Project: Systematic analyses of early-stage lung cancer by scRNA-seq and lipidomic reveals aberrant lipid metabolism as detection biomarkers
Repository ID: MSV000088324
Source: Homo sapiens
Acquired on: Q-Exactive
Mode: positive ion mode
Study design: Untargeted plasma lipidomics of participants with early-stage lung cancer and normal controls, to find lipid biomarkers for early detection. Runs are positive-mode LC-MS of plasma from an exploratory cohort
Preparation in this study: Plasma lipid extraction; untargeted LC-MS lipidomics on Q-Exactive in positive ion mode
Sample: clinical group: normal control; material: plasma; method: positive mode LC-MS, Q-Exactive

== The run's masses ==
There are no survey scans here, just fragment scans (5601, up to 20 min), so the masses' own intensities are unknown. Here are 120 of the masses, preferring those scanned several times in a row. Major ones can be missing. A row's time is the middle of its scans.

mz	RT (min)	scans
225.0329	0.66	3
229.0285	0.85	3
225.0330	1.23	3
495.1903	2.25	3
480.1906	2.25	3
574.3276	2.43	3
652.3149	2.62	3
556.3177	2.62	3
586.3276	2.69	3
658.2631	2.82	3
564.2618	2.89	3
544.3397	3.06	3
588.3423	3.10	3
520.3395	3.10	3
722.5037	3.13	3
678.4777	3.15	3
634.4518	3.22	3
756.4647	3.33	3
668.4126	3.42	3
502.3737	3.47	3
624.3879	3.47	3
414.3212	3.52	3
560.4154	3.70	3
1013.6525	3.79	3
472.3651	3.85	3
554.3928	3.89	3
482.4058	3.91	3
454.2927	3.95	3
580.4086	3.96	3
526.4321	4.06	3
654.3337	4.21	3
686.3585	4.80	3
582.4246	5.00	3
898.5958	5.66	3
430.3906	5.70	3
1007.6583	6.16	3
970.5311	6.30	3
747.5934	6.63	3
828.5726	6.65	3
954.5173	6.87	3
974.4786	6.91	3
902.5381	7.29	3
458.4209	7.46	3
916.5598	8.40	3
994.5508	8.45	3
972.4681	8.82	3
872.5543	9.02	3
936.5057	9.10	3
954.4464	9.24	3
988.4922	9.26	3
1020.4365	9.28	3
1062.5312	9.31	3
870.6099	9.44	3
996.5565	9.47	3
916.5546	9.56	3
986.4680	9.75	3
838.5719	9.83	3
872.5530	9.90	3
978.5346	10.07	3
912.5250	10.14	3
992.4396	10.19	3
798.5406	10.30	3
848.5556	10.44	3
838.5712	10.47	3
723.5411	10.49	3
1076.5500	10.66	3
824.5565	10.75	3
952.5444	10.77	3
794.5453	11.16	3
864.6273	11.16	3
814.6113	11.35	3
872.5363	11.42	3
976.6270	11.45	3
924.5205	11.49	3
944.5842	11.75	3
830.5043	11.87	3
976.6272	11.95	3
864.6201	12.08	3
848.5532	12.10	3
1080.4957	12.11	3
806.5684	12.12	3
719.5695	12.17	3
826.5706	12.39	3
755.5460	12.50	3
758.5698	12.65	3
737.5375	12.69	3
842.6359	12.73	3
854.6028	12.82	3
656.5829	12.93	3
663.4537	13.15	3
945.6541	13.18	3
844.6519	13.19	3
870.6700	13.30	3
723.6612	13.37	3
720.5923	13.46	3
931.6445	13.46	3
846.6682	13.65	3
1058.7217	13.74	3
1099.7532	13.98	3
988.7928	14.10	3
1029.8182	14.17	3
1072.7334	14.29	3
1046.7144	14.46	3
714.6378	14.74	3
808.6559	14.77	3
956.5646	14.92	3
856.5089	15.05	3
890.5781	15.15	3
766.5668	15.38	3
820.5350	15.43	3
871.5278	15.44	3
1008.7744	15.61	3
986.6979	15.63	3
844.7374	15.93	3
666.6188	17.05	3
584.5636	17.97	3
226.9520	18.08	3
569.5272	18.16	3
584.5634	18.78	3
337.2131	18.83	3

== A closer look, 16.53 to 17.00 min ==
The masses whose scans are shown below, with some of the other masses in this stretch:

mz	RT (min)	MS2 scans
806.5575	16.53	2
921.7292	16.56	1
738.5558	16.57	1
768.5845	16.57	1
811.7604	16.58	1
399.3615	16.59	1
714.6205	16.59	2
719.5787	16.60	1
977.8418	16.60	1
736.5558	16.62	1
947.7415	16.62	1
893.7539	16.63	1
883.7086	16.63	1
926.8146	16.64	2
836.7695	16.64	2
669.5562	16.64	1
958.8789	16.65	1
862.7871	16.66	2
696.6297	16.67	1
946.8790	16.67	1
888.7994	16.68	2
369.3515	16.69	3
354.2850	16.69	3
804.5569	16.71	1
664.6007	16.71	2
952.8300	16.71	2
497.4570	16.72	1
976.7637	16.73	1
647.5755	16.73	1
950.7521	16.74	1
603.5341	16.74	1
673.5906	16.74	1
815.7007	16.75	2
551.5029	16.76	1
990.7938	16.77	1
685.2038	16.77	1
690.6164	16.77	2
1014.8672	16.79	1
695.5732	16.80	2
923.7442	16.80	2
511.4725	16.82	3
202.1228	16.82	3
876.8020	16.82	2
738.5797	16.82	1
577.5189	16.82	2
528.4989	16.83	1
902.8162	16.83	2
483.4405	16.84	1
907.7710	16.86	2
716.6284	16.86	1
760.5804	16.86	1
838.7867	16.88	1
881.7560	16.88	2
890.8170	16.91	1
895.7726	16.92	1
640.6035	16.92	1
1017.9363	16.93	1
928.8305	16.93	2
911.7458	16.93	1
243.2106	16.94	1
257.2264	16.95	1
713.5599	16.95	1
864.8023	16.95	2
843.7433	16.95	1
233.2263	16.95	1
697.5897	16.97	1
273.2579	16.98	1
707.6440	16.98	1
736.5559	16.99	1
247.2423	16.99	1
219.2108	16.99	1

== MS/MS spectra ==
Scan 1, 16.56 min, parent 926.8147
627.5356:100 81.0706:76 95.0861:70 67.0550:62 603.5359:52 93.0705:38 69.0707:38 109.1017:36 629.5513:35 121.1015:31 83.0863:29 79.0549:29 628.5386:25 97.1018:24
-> [M+NH4]+ of TG 56:5, C59H104O6 (rule-based lipid annotation). Sum composition; the individual chains are not resolved.
Peak formulas, by exact mass: 67.0550: C5H7+; 69.0707: C5H9+; 79.0549: C6H7+; 81.0706: C6H9+; 83.0863: C6H11+; 93.0705: C7H9+; 95.0861: C7H11+; 97.1018: C7H13+; 109.1017: C8H13+; 121.1015: C9H13+; 603.5359: C39H71O4+; 627.5356: C41H71O4+; 629.5513: C41H73O4+

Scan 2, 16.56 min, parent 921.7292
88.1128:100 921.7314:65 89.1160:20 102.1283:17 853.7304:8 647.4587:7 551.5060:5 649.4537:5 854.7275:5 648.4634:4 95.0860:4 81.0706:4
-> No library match. No formula scored well. Fragments with one fitting formula: 102.1283 C6H16N+, 88.1128 C5H14N+.

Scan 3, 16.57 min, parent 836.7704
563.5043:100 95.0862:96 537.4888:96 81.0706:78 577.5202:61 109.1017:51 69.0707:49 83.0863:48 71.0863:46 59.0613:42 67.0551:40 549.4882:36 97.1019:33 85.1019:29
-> [M+NH4]+ of TG 49:1, C52H98O6 (rule-based lipid annotation).
Peak formulas, by exact mass: 67.0551: C5H7+; 69.0707: C5H9+; 71.0863: C5H11+; 81.0706: C6H9+; 83.0863: C6H11+; 85.1019: C6H13+; 95.0862: C7H11+; 97.1019: C7H13+; 109.1017: C8H13+; 537.4888: C34H65O4+; 549.4882: C35H65O4+; 563.5043: C36H67O4+; 577.5202: C37H69O4+

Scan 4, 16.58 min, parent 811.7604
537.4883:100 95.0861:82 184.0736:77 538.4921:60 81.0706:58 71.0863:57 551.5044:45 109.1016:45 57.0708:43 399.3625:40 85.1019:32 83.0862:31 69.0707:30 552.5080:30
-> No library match. No formula scored well. Fragments with one fitting formula: 109.1016 C8H13+, 95.0861 C7H11+, 85.1019 C6H13+, 83.0862 C6H11+, 81.0706 C6H9+, 71.0863 C5H11+, 69.0707 C5H9+, 57.0708 C4H9+.

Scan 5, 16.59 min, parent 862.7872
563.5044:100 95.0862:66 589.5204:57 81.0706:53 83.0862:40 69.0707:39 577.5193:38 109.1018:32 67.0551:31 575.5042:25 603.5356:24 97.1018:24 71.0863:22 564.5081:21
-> Lipid: TG 51:2 (C54H100O6, [M+NH4]+). Sum composition; the individual chains are not resolved.
Peak formulas, by exact mass: 67.0551: C5H7+; 69.0707: C5H9+; 71.0863: C5H11+; 81.0706: C6H9+; 83.0862: C6H11+; 95.0862: C7H11+; 97.1018: C7H13+; 109.1018: C8H13+; 563.5044: C36H67O4+; 575.5042: C37H67O4+; 577.5193: C37H69O4+; 589.5204: C38H69O4+; 603.5356: C39H71O4+

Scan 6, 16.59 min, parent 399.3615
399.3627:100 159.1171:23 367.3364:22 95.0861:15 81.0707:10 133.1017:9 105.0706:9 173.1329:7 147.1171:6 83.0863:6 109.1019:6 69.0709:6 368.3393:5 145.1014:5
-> Composition C28H47O+; not identified further. Likely class: Steroids and steroid derivatives.
Peak formulas, by exact mass: 69.0709: C5H9+; 81.0707: C6H9+; 83.0863: C6H11+; 95.0861: C7H11+; 105.0706: C8H9+; 109.1019: C8H13+; 133.1017: C10H13+; 145.1014: C11H13+; 147.1171: C11H15+; 159.1171: C12H15+; 173.1329: C13H17+; 367.3364: C27H43+ (CH4O lost); 399.3627: C28H47O+ precursor

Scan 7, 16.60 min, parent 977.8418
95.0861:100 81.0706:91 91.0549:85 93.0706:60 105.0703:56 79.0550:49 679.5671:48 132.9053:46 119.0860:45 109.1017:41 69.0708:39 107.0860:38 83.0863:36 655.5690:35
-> Composition C63H110NO6+; not identified further. What was isolated is the M+1 isotope of that ion.

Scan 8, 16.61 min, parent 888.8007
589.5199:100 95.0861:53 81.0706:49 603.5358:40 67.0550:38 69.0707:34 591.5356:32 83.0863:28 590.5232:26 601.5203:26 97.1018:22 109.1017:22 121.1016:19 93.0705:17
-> [M+NH4]+ of TG 53:3, C56H102O6 (rule-based lipid annotation). Sum composition; the individual chains are not resolved.
Peak formulas, by exact mass: 67.0550: C5H7+; 69.0707: C5H9+; 81.0706: C6H9+; 83.0863: C6H11+; 93.0705: C7H9+; 95.0861: C7H11+; 97.1018: C7H13+; 109.1017: C8H13+; 121.1016: C9H13+; 589.5199: C38H69O4+; 591.5356: C38H71O4+; 601.5203: C39H69O4+; 603.5358: C39H71O4+

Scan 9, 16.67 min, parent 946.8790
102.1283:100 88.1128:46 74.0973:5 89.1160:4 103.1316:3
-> Best ion formula, uncertain: C60H116NO6+.

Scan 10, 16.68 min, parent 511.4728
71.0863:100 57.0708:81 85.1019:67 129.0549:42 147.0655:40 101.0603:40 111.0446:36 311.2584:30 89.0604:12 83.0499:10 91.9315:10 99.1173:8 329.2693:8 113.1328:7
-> Composition C32H63O4+; not identified further. Likely class: Fatty Acyls.
Peak formulas, by exact mass: 57.0708: C4H9+; 71.0863: C5H11+; 83.0499: C5H7O+; 85.1019: C6H13+; 99.1173: C7H15+; 101.0603: C5H9O2+; 111.0446: C6H7O2+; 113.1328: C8H17+; 129.0549: C6H9O3+; 147.0655: C6H11O4+; 311.2584: C19H35O3+; 329.2693: C19H37O4+

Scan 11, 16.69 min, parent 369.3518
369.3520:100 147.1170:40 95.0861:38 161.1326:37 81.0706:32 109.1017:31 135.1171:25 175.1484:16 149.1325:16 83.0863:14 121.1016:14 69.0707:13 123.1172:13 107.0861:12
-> Composition C27H45+; not identified further. Likely class: Steroids and steroid derivatives. May be an in-source fragment.
Peak formulas, by exact mass: 69.0707: C5H9+; 81.0706: C6H9+; 83.0863: C6H11+; 95.0861: C7H11+; 107.0861: C8H11+; 109.1017: C8H13+; 121.1016: C9H13+; 123.1172: C9H15+; 135.1171: C10H15+; 147.1170: C11H15+; 149.1325: C11H17+; 161.1326: C12H17+; 175.1484: C13H19+; 369.3520: C27H45+ precursor

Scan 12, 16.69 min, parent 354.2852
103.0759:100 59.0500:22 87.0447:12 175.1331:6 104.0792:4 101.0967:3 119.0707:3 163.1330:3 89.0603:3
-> C17H40NO6+; most likely C17H36O6 as [M+NH4]+. No structure assigned. Likely class: Organooxygen compounds.
Peak formulas, by exact mass: 59.0500: C3H7O+; 87.0447: C4H7O2+; 103.0759: C5H11O2+; 175.1331: C9H19O3+
Ranked candidates for C17H36O6 [M+NH4]+: CCCCOCCOCCOCOCCOCCOCCCC, p=42%; other, p=58%

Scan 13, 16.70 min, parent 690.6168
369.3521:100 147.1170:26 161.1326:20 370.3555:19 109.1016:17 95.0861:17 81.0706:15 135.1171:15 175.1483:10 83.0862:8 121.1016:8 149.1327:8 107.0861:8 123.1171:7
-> cholesteryl ester; CE 20:4; C47H76O2; [M+NH4]+.
Peak formulas, by exact mass: 81.0706: C6H9+; 83.0862: C6H11+; 95.0861: C7H11+; 107.0861: C8H11+; 109.1016: C8H13+; 121.1016: C9H13+; 123.1171: C9H15+; 135.1171: C10H15+; 147.1170: C11H15+; 149.1327: C11H17+; 161.1326: C12H17+; 175.1483: C13H19+; 369.3521: C27H45+

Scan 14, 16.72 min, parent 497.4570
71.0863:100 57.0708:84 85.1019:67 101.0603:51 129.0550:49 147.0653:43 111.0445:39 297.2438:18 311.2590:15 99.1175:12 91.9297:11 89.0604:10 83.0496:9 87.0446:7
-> Composition C31H61O4+; not identified further. Likely class: Fatty Acyls.
Peak formulas, by exact mass: 57.0708: C4H9+; 71.0863: C5H11+; 83.0496: C5H7O+; 85.1019: C6H13+; 87.0446: C4H7O2+; 99.1175: C7H15+; 101.0603: C5H9O2+; 111.0445: C6H7O2+; 129.0550: C6H9O3+; 147.0653: C6H11O4+; 297.2438: C18H33O3+; 311.2590: C19H35O3+

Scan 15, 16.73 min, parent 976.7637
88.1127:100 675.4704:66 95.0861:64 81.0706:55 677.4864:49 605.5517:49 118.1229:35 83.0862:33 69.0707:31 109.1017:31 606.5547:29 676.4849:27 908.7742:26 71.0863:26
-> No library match. No formula scored well. Fragments with one fitting formula: 118.1229 C6H16NO+, 109.1017 C8H13+, 95.0861 C7H11+, 88.1127 C5H14N+, 83.0862 C6H11+, 81.0706 C6H9+, 71.0863 C5H11+, 69.0707 C5H9+.

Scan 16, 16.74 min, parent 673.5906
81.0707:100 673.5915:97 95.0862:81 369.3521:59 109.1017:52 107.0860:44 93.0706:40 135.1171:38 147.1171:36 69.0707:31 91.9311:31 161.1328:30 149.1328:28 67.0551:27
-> Comes out with scan 13, and the two masses fit one molecule, C47H76O2, as [M+NH4]+ there and [M+H]+ here. Probably CE 20:4, C47H76O2, as [M+H]+.
Peak formulas, by exact mass: 67.0551: C5H7+; 69.0707: C5H9+; 81.0707: C6H9+; 93.0706: C7H9+; 95.0862: C7H11+; 107.0860: C8H11+; 109.1017: C8H13+; 135.1171: C10H15+; 147.1171: C11H15+; 149.1328: C11H17+; 161.1328: C12H17+; 369.3521: C27H45+; 673.5915: C47H77O2+ precursor

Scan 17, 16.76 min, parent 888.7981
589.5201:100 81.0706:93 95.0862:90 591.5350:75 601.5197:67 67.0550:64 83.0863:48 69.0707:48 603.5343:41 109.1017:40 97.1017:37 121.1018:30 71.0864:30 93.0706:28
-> Composition C56H106NO6+; not identified further. Likely class: Glycerolipids.
Peak formulas, by exact mass: 67.0550: C5H7+; 69.0707: C5H9+; 71.0864: C5H11+; 81.0706: C6H9+; 83.0863: C6H11+; 93.0706: C7H9+; 95.0862: C7H11+; 97.1017: C7H13+; 109.1017: C8H13+; 121.1018: C9H13+; 589.5201: C38H69O4+; 591.5350: C38H71O4+; 601.5197: C39H69O4+; 603.5343: C39H71O4+

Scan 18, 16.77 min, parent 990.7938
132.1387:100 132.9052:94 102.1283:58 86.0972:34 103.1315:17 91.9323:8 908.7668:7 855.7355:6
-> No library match. No formula scored well. Fragments with one fitting formula: 132.1387 C7H18NO+, 102.1283 C6H16N+, 86.0972 C5H12N+. Commonly read as 86.0972 (leucine or isoleucine immonium), though other structures fit.

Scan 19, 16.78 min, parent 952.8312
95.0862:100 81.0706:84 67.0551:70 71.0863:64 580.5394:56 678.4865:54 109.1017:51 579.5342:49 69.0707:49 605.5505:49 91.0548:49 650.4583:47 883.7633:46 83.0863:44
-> Composition C61H110NO6+; not identified further.
Peak formulas, by exact mass: 67.0551: C5H7+; 69.0707: C5H9+; 71.0863: C5H11+; 81.0706: C6H9+; 83.0863: C6H11+; 91.0548: C7H7+; 95.0862: C7H11+; 109.1017: C8H13+; 579.5342: C37H71O4+; 605.5505: C39H73O4+; 883.7633: C56H101NO6+•

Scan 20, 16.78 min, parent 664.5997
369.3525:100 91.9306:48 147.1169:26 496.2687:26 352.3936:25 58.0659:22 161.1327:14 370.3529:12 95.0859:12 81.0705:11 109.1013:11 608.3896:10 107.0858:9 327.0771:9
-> Composition C45H78NO2+; not identified further. Likely class: Steroids and steroid derivatives.
Peak formulas, by exact mass: 81.0705: C6H9+; 95.0859: C7H11+; 107.0858: C8H11+; 109.1013: C8H13+; 147.1169: C11H15+; 161.1327: C12H17+; 352.3936: C24H50N+; 369.3525: C27H45+

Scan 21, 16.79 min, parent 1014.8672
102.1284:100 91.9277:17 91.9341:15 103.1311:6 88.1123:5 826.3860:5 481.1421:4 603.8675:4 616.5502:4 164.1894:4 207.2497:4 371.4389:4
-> Best ion formula, uncertain: C61H117NNaO8+. Another ion of the same compound would help confirm this.
Peak formulas, by exact mass: 88.1123: C5H14N+; 102.1284: C6H16N+

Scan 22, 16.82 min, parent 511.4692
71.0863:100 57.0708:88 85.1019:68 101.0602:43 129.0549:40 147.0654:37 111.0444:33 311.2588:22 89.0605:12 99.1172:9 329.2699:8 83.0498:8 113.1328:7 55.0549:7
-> Composition C32H63O4+; not identified further. Likely class: Fatty Acyls.
Peak formulas, by exact mass: 55.0549: C4H7+; 57.0708: C4H9+; 71.0863: C5H11+; 83.0498: C5H7O+; 85.1019: C6H13+; 99.1172: C7H15+; 101.0602: C5H9O2+; 111.0444: C6H7O2+; 113.1328: C8H17+; 129.0549: C6H9O3+; 147.0654: C6H11O4+; 311.2588: C19H35O3+; 329.2699: C19H37O4+

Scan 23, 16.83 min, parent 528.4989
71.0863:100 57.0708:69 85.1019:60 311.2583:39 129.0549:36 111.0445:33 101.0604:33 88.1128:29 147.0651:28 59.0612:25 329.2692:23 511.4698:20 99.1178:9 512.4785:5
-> Composition C32H66NO4+; not identified further. Likely class: Fatty Acyls.
Peak formulas, by exact mass: 57.0708: C4H9+; 71.0863: C5H11+; 85.1019: C6H13+; 99.1178: C7H15+; 101.0604: C5H9O2+; 111.0445: C6H7O2+; 129.0549: C6H9O3+; 147.0651: C6H11O4+; 329.2692: C19H37O4+

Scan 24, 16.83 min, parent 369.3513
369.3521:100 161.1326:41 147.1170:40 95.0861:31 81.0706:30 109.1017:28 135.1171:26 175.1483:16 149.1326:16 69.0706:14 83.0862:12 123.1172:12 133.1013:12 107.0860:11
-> Composition C27H45+; not identified further. Likely class: Steroids and steroid derivatives. May be an in-source fragment.
Peak formulas, by exact mass: 69.0706: C5H9+; 81.0706: C6H9+; 83.0862: C6H11+; 95.0861: C7H11+; 107.0860: C8H11+; 109.1017: C8H13+; 123.1172: C9H15+; 133.1013: C10H13+; 135.1171: C10H15+; 147.1170: C11H15+; 149.1326: C11H17+; 161.1326: C12H17+; 175.1483: C13H19+; 369.3521: C27H45+ precursor

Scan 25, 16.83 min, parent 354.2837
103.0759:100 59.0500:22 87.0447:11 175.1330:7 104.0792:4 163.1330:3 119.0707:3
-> C17H40NO6+; most likely C17H36O6 as [M+NH4]+. No structure assigned. Likely class: Organooxygen compounds.
Peak formulas, by exact mass: 59.0500: C3H7O+; 87.0447: C4H7O2+; 103.0759: C5H11O2+; 175.1330: C9H19O3+
Ranked candidates for C17H36O6 [M+NH4]+: CCCCOCCOCCOCOCCOCCOCCCC, p=42%; other, p=58%

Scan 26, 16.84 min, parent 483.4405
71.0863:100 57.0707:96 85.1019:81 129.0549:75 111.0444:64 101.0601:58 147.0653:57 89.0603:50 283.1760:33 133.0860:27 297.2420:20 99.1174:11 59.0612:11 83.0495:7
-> C30H59O4+; most likely C30H58O4 as [M+H]+. No structure assigned. Likely class: Fatty Acyls.
Peak formulas, by exact mass: 57.0707: C4H9+; 71.0863: C5H11+; 83.0495: C5H7O+; 85.1019: C6H13+; 99.1174: C7H15+; 101.0601: C5H9O2+; 111.0444: C6H7O2+; 129.0549: C6H9O3+; 147.0653: C6H11O4+; 297.2420: C18H33O3+
Ranked candidates for C30H58O4 [M+H]+: bis(10-methylundecyl) hexanedioate, CC(C)CCCCCCCCCOC(=O)CCCCC(=O)OCCCCCCCCCC(C)C, p=24%; didodecyl hexanedioate, CCCCCCCCCCCCOC(=O)CCCCC(=O)OCCCCCCCCCCCC, p=9%; bis(2-ethyldecyl) hexanedioate, CCCCCCCCC(CC)COC(=O)CCCCC(=O)OCC(CC)CCCCCCCC, p=5%; bis(2-butyloctyl) hexanedioate, CCCCCCC(CCCC)COC(=O)CCCCC(=O)OCC(CCCC)CCCCCC, p=4%; other, p=58%

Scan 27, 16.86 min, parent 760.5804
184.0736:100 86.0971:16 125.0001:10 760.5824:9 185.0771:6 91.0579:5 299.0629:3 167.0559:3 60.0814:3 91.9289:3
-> C42H83NO8P+; most likely C42H82NO8P as [M+H]+. No structure assigned. Likely class: Glycerophospholipids.
Peak formulas, by exact mass: 86.0971: C5H12N+; 125.0001: C2H6O4P+; 760.5824: C42H83NO8P+ precursor

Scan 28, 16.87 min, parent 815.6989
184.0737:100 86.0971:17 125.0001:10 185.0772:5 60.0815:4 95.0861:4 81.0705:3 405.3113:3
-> Lipid: SM 42:1;O2 (C47H95N2O6P, [M+H]+).
Peak formulas, by exact mass: 60.0815: C3H10N+; 86.0971: C5H12N+; 125.0001: C2H6O4P+

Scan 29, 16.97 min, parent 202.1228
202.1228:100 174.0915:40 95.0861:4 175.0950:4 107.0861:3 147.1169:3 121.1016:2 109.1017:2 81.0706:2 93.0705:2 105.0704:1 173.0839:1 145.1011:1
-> C13H16NO+; most likely C13H15NO as [M+H]+. No structure assigned. Likely class: Quinolines and derivatives.
Peak formulas, by exact mass: 81.0706: C6H9+; 93.0705: C7H9+; 95.0861: C7H11+; 107.0861: C8H11+ (C5H5NO lost); 109.1017: C8H13+ (C5H3NO lost); 121.1016: C9H13+ (C4H3NO lost); 147.1169: C11H15+ (C2HNO lost); 174.0915: C11H12NO+ (C2H4 lost); 202.1228: C13H16NO+ precursor
Ranked candidates for C13H15NO [M+H]+: 6-ethoxy-2,4-dimethylquinoline, CCOc1ccc2nc(C)cc(C)c2c1, p=45%; other, p=55%

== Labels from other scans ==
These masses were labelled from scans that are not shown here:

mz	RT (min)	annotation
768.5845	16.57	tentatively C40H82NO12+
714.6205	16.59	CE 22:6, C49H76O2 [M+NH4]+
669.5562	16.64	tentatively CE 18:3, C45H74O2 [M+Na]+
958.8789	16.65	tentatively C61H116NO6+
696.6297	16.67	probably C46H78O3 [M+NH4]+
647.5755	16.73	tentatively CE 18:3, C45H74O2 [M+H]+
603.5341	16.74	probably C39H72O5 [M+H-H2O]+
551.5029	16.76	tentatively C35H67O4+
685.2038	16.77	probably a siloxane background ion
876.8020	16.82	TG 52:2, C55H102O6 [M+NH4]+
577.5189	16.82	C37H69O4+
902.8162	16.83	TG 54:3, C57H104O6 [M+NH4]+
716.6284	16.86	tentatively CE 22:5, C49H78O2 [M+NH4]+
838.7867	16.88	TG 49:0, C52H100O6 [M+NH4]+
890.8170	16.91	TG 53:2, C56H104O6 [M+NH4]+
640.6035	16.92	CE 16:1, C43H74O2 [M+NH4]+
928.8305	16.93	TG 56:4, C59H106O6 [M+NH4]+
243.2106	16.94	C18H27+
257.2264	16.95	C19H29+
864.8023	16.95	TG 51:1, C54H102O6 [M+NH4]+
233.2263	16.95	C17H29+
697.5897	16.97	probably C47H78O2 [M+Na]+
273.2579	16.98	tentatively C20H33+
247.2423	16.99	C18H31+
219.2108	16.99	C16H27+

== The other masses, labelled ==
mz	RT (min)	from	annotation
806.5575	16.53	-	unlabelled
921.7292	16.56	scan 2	unlabelled
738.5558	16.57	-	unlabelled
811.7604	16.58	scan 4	unlabelled
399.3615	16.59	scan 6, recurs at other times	C28H47O+ (perhaps background, or a peak's tail)
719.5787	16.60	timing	probably [M+Na]+ of the molecule that gives 714.6205 (CE 22:6)
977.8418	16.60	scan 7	perhaps an isotope peak of C63H110NO6+
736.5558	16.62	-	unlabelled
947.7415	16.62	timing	probably [M+K]+ of the molecule that gives 926.8146 (TG 56:5)
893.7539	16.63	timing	probably [M+Na]+ of the molecule that gives 888.7994 (TG 53:3)
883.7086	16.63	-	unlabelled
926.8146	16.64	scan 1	TG 56:5, C59H104O6 [M+NH4]+
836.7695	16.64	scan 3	TG 49:1, C52H98O6 [M+NH4]+
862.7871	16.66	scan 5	TG 51:2, C54H100O6 [M+NH4]+
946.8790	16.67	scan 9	tentatively C60H116NO6+
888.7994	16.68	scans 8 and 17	TG 53:3, C56H102O6 [M+NH4]+
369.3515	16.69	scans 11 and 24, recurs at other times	C27H45+ (perhaps background, or a peak's tail)
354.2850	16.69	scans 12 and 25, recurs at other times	probably C17H36O6 [M+NH4]+ (perhaps background, or a peak's tail)
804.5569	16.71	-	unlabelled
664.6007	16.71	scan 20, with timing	probably [M+NH4]+ of the molecule that gives 647.5755 (tentatively CE 18:3)
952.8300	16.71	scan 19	C61H110NO6+
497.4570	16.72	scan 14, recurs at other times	C31H61O4+ (perhaps background, or a peak's tail)
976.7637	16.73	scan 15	unlabelled
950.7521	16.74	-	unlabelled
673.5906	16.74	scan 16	likely CE 20:4, C47H76O2 [M+H]+
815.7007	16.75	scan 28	SM 42:1;O2, C47H95N2O6P [M+H]+
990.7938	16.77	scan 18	unlabelled
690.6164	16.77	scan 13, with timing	probably [M+NH4]+ of the molecule that gives 673.5906 (likely CE 20:4)
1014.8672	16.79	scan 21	tentatively C61H117NNaO8+
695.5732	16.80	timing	probably [M+Na]+ of the molecule that gives 673.5906 (likely CE 20:4)
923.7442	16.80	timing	probably [M+K]+ of the molecule that gives 902.8162 (TG 54:3)
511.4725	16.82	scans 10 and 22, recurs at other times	C32H63O4+ (perhaps background, or a peak's tail)
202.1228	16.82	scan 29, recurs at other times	probably C13H15NO [M+H]+ (perhaps background, or a peak's tail)
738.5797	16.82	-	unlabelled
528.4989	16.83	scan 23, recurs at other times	C32H66NO4+ (perhaps background, or a peak's tail)
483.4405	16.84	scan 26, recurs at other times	probably C30H58O4 [M+H]+ (perhaps background, or a peak's tail)
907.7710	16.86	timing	probably [M+Na]+ of the molecule that gives 902.8162 (TG 54:3)
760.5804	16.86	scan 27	probably C42H82NO8P [M+H]+
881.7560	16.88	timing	probably [M+Na]+ of the molecule that gives 876.8020 (TG 52:2)
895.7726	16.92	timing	probably [M+Na]+ of the molecule that gives 890.8170 (TG 53:2)
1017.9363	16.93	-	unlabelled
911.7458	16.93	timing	probably [M+K]+ of the molecule that gives 890.8170 (TG 53:2)
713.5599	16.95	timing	probably [M+K]+ of the molecule that gives 697.5897 (C47H78O2)
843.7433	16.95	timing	probably [M+Na]+ of the molecule that gives 838.7867 (TG 49:0)
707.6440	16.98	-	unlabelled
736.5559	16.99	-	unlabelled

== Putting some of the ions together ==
- At 16.59 min, 2 masses probably come from one molecule, CE 22:6 (C49H76O2): 714.6205 [M+NH4]+ and 719.5787 [M+Na]+.
- At 16.64 min, 2 masses probably come from one molecule, TG 56:5 (C59H104O6): 926.8146 [M+NH4]+ and 947.7415 [M+K]+.
- At 16.68 min, 2 masses probably come from one molecule, TG 53:3 (C56H102O6): 888.7994 [M+NH4]+ and 893.7539 [M+Na]+.
- At 16.73 min, 2 masses probably come from one molecule, tentatively CE 18:3 (C45H74O2): 647.5755 [M+H]+ and 664.6007 [M+NH4]+.
- At 16.74 min, 3 masses probably come from one molecule, likely CE 20:4 (C47H76O2): 673.5906 [M+H]+, 695.5732 [M+Na]+ and 690.6164 [M+NH4]+.
- At 16.82 min, 2 masses probably come from one molecule, TG 52:2 (C55H102O6): 876.8020 [M+NH4]+ and 881.7560 [M+Na]+.
- At 16.83 min, 3 masses probably come from one molecule, TG 54:3 (C57H104O6): 902.8162 [M+NH4]+, 907.7710 [M+Na]+ and 923.7442 [M+K]+.
- At 16.88 min, 2 masses probably come from one molecule, TG 49:0 (C52H100O6): 838.7867 [M+NH4]+ and 843.7433 [M+Na]+.
- At 16.91 min, 3 masses probably come from one molecule, TG 53:2 (C56H104O6): 890.8170 [M+NH4]+, 895.7726 [M+Na]+ and 911.7458 [M+K]+.
- At 16.97 min, 2 masses probably come from one molecule, C47H78O2: 697.5897 [M+Na]+ and 713.5599 [M+K]+.